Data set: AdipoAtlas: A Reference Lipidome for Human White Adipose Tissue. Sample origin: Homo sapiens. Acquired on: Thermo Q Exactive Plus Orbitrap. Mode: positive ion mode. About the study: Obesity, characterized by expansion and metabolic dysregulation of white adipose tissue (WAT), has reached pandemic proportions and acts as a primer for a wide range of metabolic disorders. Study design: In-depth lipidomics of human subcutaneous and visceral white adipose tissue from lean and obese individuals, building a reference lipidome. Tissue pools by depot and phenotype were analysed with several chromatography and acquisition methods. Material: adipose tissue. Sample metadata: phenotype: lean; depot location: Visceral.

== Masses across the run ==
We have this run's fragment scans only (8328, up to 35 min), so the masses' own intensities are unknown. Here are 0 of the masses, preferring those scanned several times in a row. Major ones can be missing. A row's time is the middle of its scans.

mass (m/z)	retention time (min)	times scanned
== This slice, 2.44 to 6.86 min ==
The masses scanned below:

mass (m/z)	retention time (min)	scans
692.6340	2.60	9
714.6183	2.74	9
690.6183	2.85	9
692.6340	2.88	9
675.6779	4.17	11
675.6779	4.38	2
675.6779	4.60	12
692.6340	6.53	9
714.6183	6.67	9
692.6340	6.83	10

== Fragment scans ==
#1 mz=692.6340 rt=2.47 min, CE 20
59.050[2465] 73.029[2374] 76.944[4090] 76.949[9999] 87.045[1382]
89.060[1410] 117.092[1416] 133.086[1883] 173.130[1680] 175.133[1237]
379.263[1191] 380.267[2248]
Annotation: Tentative composition C47H82NO2+.

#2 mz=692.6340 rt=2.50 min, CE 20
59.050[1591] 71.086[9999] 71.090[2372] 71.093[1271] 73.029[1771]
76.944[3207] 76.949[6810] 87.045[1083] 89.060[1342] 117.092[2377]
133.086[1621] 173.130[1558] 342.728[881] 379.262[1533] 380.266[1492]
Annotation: Tentative composition C47H82NO2+. This scan alone may not settle the call.
Assigned peaks:
  m/z 59.050 C3H7O+
  m/z 71.086 C5H11+
  m/z 73.029 C3H5O2+
  m/z 87.045 C4H7O2+
  m/z 117.092 C6H13O2+
  m/z 379.262 C26H35O2+

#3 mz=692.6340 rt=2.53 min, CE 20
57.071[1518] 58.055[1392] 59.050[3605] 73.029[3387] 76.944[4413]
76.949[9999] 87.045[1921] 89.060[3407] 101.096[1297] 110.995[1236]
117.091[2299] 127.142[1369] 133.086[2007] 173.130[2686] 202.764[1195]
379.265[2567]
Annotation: Tentative composition C47H82NO2+.

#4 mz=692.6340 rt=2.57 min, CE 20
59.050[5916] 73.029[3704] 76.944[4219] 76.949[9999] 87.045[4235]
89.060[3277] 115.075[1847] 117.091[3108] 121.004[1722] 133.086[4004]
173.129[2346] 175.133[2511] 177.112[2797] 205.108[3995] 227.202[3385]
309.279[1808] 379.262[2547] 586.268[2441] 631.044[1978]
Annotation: Tentative composition C47H82NO2+.
Assigned peaks:
  m/z 59.050 C3H7O+
  m/z 73.029 C3H5O2+
  m/z 87.045 C4H7O2+
  m/z 115.075 C6H11O2+
  m/z 117.091 C6H13O2+
  m/z 227.202 C14H27O2+
  m/z 309.279 C20H37O2+
  m/z 379.262 C26H35O2+

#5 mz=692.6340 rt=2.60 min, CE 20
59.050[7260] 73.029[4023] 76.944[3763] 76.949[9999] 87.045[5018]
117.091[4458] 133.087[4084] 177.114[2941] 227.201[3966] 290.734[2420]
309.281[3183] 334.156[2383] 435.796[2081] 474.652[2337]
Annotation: Tentative composition C47H82NO2+.
Assigned peaks:
  m/z 59.050 C3H7O+
  m/z 73.029 C3H5O2+
  m/z 87.045 C4H7O2+
  m/z 117.091 C6H13O2+
  m/z 227.201 C14H27O2+
  m/z 309.281 C20H37O2+

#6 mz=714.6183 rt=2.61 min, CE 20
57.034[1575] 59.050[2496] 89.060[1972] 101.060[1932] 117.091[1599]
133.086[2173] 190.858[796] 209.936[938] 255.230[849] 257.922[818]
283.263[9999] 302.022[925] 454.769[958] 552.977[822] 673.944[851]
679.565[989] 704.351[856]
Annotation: Tentative composition C47H81NNaO2+. This ion alone may not settle the call.
Assigned peaks:
  m/z 57.034 C3H5O+
  m/z 59.050 C3H7O+
  m/z 101.060 C5H9O2+
  m/z 117.091 C6H13O2+
  m/z 255.230 C16H31O2+
  m/z 283.263 C18H35O2+

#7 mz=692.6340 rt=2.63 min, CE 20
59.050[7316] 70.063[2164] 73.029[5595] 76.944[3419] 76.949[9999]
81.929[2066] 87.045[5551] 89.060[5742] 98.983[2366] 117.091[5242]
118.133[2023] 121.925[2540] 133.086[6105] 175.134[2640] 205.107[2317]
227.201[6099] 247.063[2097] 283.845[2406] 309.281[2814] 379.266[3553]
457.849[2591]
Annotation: Tentative composition C47H82NO2+.

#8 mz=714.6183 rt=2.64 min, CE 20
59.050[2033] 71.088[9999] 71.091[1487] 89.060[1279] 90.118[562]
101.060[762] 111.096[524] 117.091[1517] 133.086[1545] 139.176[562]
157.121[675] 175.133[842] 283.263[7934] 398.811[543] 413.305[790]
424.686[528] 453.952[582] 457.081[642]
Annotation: Tentative composition C47H81NNaO2+. This ion alone may not settle the call.
Assigned peaks:
  m/z 59.050 C3H7O+
  m/z 101.060 C5H9O2+
  m/z 117.091 C6H13O2+
  m/z 283.263 C18H35O2+

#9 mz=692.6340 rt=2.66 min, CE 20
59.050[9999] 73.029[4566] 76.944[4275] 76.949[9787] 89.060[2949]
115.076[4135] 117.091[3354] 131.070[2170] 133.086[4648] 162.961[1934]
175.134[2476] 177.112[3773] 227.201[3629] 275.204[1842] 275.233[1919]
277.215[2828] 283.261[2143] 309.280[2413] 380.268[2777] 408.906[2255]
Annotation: Tentative composition C47H82NO2+.
Chance of each structure for C47H78O2 [M+NH4]+:
  CCCCCC=CCC=CCC=CCC=CCCCC(=O)OC1CCC2(C)C(CCC3C2CCC2(C)C(C(C)CCCC(C)C)CCC32)C1: 0.13
  CCCCCC=CCC=CCC=CCCCCC(=O)OC1CCC2(C)C(=CCC3C2CCC2(C)C(C(C)CCC(CC)C(C)C)CCC32)C1: 0.05
  other: 0.82
Assigned peaks:
  m/z 59.050 C3H7O+
  m/z 73.029 C3H5O2+
  m/z 115.076 C6H11O2+
  m/z 117.091 C6H13O2+
  m/z 227.201 C14H27O2+
  m/z 277.215 C18H29O2+
  m/z 283.261 C18H35O2+
  m/z 309.280 C20H37O2+

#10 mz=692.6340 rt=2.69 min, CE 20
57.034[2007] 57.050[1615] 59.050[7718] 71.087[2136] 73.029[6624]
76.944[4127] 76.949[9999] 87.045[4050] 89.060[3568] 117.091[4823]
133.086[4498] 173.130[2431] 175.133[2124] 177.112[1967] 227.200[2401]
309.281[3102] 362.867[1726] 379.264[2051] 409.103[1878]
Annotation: Tentative composition C47H82NO2+.
Assigned peaks:
  m/z 57.034 C3H5O+
  m/z 59.050 C3H7O+
  m/z 71.087 C5H11+
  m/z 73.029 C3H5O2+
  m/z 87.045 C4H7O2+
  m/z 117.091 C6H13O2+
  m/z 227.200 C14H27O2+
  m/z 309.281 C20H37O2+
  m/z 379.264 C26H35O2+

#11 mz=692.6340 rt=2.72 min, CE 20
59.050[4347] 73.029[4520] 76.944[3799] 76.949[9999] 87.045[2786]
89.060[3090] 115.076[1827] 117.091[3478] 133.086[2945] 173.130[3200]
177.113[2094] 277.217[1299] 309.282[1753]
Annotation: Tentative composition C47H82NO2+.

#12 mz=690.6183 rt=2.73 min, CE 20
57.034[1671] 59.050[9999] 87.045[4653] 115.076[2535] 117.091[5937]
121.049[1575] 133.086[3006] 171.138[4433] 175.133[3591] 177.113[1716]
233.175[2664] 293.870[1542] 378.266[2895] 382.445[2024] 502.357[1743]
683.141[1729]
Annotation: Tentative composition C47H80NO2+.
Assigned peaks:
  m/z 57.034 C3H5O+
  m/z 59.050 C3H7O+
  m/z 87.045 C4H7O2+
  m/z 115.076 C6H11O2+
  m/z 117.091 C6H13O2+
  m/z 171.138 C10H19O2+

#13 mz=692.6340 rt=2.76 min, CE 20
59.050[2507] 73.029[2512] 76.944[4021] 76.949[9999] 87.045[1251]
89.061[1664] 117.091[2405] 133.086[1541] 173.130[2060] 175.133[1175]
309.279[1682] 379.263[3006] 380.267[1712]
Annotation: Tentative composition C47H82NO2+.

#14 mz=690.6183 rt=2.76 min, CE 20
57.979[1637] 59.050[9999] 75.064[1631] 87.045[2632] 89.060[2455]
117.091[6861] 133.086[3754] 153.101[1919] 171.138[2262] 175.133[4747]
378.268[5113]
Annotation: Tentative composition C47H80NO2+.
Chance of each structure for C47H76O2 [M+NH4]+:
  CCC=CCC=CCC=CCC=CCCCCCC(=O)OC1CCC2(C)C(=CCC3C2CCC2(C)C(C(C)CCC(C)C(C)C)CCC32)C1: 0.19
  SE 29:1/18:4, CCC=CCC=CCC=CCC=CCCCCC(=O)OC1CCC2(C)C(=CCC3C2CCC2(C)C(C(C)CCC(CC)C(C)C)CCC32)C1: 0.08
  other: 0.73
Assigned peaks:
  m/z 59.050 C3H7O+
  m/z 87.045 C4H7O2+
  m/z 117.091 C6H13O2+
  m/z 171.138 C10H19O2+

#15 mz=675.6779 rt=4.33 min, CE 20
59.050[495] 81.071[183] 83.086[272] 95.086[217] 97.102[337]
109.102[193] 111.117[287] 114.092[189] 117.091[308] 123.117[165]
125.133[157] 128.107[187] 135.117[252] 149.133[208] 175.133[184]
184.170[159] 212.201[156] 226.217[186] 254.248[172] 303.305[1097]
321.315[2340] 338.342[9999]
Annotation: Composition C44H87N2O2+; not identified further.
Assigned peaks:
  m/z 59.050 C3H7O+
  m/z 303.305 C22H39+
  m/z 321.315 C22H41O+
  m/z 338.342 C22H44NO+

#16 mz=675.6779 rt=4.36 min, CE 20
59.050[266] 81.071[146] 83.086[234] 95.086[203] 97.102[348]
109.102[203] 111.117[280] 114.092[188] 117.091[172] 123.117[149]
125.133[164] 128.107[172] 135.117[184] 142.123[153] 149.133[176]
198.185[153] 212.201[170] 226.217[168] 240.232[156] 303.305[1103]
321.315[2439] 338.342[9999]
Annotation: Composition C44H87N2O2+; not identified further.
Assigned peaks:
  m/z 303.305 C22H39+
  m/z 321.315 C22H41O+
  m/z 338.342 C22H44NO+

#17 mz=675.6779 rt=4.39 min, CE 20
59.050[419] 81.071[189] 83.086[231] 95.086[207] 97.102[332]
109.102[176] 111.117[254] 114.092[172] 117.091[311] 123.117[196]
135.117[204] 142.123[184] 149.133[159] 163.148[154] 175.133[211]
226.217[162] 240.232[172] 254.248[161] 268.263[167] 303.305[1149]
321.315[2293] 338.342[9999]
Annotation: Composition C44H87N2O2+; not identified further.
Assigned peaks:
  m/z 59.050 C3H7O+
  m/z 303.305 C22H39+
  m/z 321.315 C22H41O+
  m/z 338.342 C22H44NO+

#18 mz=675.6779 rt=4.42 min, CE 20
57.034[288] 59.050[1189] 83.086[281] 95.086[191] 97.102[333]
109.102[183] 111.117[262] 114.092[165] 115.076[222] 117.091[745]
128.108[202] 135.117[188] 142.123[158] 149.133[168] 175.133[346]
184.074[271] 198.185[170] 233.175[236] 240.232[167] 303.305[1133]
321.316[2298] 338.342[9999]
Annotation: Composition C44H87N2O2+; not identified further.
Assigned peaks:
  m/z 59.050 C3H7O+
  m/z 117.091 C6H13O2+
  m/z 303.305 C22H39+
  m/z 321.316 C22H41O+
  m/z 338.342 C22H44NO+

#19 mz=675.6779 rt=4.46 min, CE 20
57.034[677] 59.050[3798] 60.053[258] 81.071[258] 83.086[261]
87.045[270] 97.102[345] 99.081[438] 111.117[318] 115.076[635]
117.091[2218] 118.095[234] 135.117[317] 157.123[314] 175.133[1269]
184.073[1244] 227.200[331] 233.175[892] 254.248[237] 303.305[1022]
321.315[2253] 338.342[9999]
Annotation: Composition C44H87N2O2+; not identified further.
Assigned peaks:
  m/z 57.034 C3H5O+
  m/z 59.050 C3H7O+
  m/z 99.081 C6H11O+
  m/z 115.076 C6H11O2+
  m/z 117.091 C6H13O2+
  m/z 303.305 C22H39+
  m/z 321.315 C22H41O+
  m/z 338.342 C22H44NO+

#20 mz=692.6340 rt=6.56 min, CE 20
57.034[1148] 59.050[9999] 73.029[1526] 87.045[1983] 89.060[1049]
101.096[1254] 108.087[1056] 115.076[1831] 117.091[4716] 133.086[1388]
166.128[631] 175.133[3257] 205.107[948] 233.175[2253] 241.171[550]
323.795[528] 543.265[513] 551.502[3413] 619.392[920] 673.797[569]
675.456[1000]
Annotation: Tentative composition C47H82NO2+.
Assigned peaks:
  m/z 57.034 C3H5O+
  m/z 59.050 C3H7O+
  m/z 73.029 C3H5O2+
  m/z 87.045 C4H7O2+
  m/z 101.096 C6H13O+
  m/z 115.076 C6H11O2+
  m/z 117.091 C6H13O2+

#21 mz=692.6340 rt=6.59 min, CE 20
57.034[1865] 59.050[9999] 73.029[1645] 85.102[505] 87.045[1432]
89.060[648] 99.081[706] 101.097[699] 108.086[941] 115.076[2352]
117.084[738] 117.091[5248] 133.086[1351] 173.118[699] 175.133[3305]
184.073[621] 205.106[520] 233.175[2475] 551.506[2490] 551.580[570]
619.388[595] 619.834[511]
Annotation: Tentative composition C47H82NO2+. This scan alone may not settle the call.
Assigned peaks:
  m/z 57.034 C3H5O+
  m/z 59.050 C3H7O+
  m/z 73.029 C3H5O2+
  m/z 85.102 C6H13+
  m/z 87.045 C4H7O2+
  m/z 99.081 C6H11O+
  m/z 101.097 C6H13O+
  m/z 115.076 C6H11O2+
  m/z 117.091 C6H13O2+
  m/z 551.580 C37H75O2+

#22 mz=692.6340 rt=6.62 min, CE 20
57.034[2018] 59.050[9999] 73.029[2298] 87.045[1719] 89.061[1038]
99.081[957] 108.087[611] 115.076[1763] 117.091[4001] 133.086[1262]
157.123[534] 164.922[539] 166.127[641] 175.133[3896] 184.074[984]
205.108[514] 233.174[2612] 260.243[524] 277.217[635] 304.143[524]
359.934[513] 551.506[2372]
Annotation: Tentative composition C47H82NO2+.
Assigned peaks:
  m/z 57.034 C3H5O+
  m/z 59.050 C3H7O+
  m/z 73.029 C3H5O2+
  m/z 87.045 C4H7O2+
  m/z 99.081 C6H11O+
  m/z 115.076 C6H11O2+
  m/z 117.091 C6H13O2+
  m/z 277.217 C18H29O2+

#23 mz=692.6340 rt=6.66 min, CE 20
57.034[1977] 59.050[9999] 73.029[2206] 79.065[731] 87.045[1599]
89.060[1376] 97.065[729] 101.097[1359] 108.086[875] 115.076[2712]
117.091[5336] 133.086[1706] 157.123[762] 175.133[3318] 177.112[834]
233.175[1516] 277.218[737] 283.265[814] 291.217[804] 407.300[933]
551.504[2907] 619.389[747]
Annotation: Tentative composition C47H82NO2+. This scan alone may not settle the call.
Assigned peaks:
  m/z 57.034 C3H5O+
  m/z 59.050 C3H7O+
  m/z 73.029 C3H5O2+
  m/z 87.045 C4H7O2+
  m/z 97.065 C6H9O+
  m/z 101.097 C6H13O+
  m/z 115.076 C6H11O2+
  m/z 117.091 C6H13O2+
  m/z 277.218 C18H29O2+
  m/z 283.265 C18H35O2+

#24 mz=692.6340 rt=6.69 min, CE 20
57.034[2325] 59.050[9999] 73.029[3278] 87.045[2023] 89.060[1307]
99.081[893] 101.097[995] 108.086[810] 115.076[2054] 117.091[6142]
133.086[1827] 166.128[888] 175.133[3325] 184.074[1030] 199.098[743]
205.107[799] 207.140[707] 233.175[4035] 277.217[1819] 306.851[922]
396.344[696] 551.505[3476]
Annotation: Tentative composition C47H82NO2+.
Assigned peaks:
  m/z 57.034 C3H5O+
  m/z 59.050 C3H7O+
  m/z 73.029 C3H5O2+
  m/z 87.045 C4H7O2+
  m/z 99.081 C6H11O+
  m/z 101.097 C6H13O+
  m/z 115.076 C6H11O2+
  m/z 117.091 C6H13O2+
  m/z 277.217 C18H29O2+

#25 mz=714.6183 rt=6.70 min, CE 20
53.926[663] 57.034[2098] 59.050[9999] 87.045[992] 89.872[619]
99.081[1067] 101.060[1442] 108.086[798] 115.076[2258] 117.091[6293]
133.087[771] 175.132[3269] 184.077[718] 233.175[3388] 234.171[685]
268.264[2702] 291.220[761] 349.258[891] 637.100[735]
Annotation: Tentative composition C47H81NNaO2+. This ion alone may not settle the call.
Assigned peaks:
  m/z 57.034 C3H5O+
  m/z 59.050 C3H7O+
  m/z 87.045 C4H7O2+
  m/z 99.081 C6H11O+
  m/z 101.060 C5H9O2+
  m/z 115.076 C6H11O2+
  m/z 117.091 C6H13O2+
  m/z 184.077 C12H10NO+
  m/z 268.264 C17H34NO+

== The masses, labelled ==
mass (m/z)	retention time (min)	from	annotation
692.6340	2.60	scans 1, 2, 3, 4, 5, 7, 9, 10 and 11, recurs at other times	tentatively C47H82NO2+ (perhaps background, or a peak's tail)
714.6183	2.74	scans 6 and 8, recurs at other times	tentatively C47H81NNaO2+ (perhaps background, or a peak's tail)
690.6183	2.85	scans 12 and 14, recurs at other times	tentatively C47H80NO2+ (perhaps background, or a peak's tail)
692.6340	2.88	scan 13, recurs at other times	tentatively C47H82NO2+ (perhaps background, or a peak's tail)
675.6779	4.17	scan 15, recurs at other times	C44H87N2O2+ (perhaps background, or a peak's tail)
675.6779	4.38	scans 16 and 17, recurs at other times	C44H87N2O2+ (perhaps background, or a peak's tail)
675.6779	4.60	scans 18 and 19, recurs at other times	C44H87N2O2+ (perhaps background, or a peak's tail)
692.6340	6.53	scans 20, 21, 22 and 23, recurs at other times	tentatively C47H82NO2+ (perhaps background, or a peak's tail)
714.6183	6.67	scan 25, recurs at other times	tentatively C47H81NNaO2+ (perhaps background, or a peak's tail)
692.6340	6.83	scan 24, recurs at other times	tentatively C47H82NO2+ (perhaps background, or a peak's tail)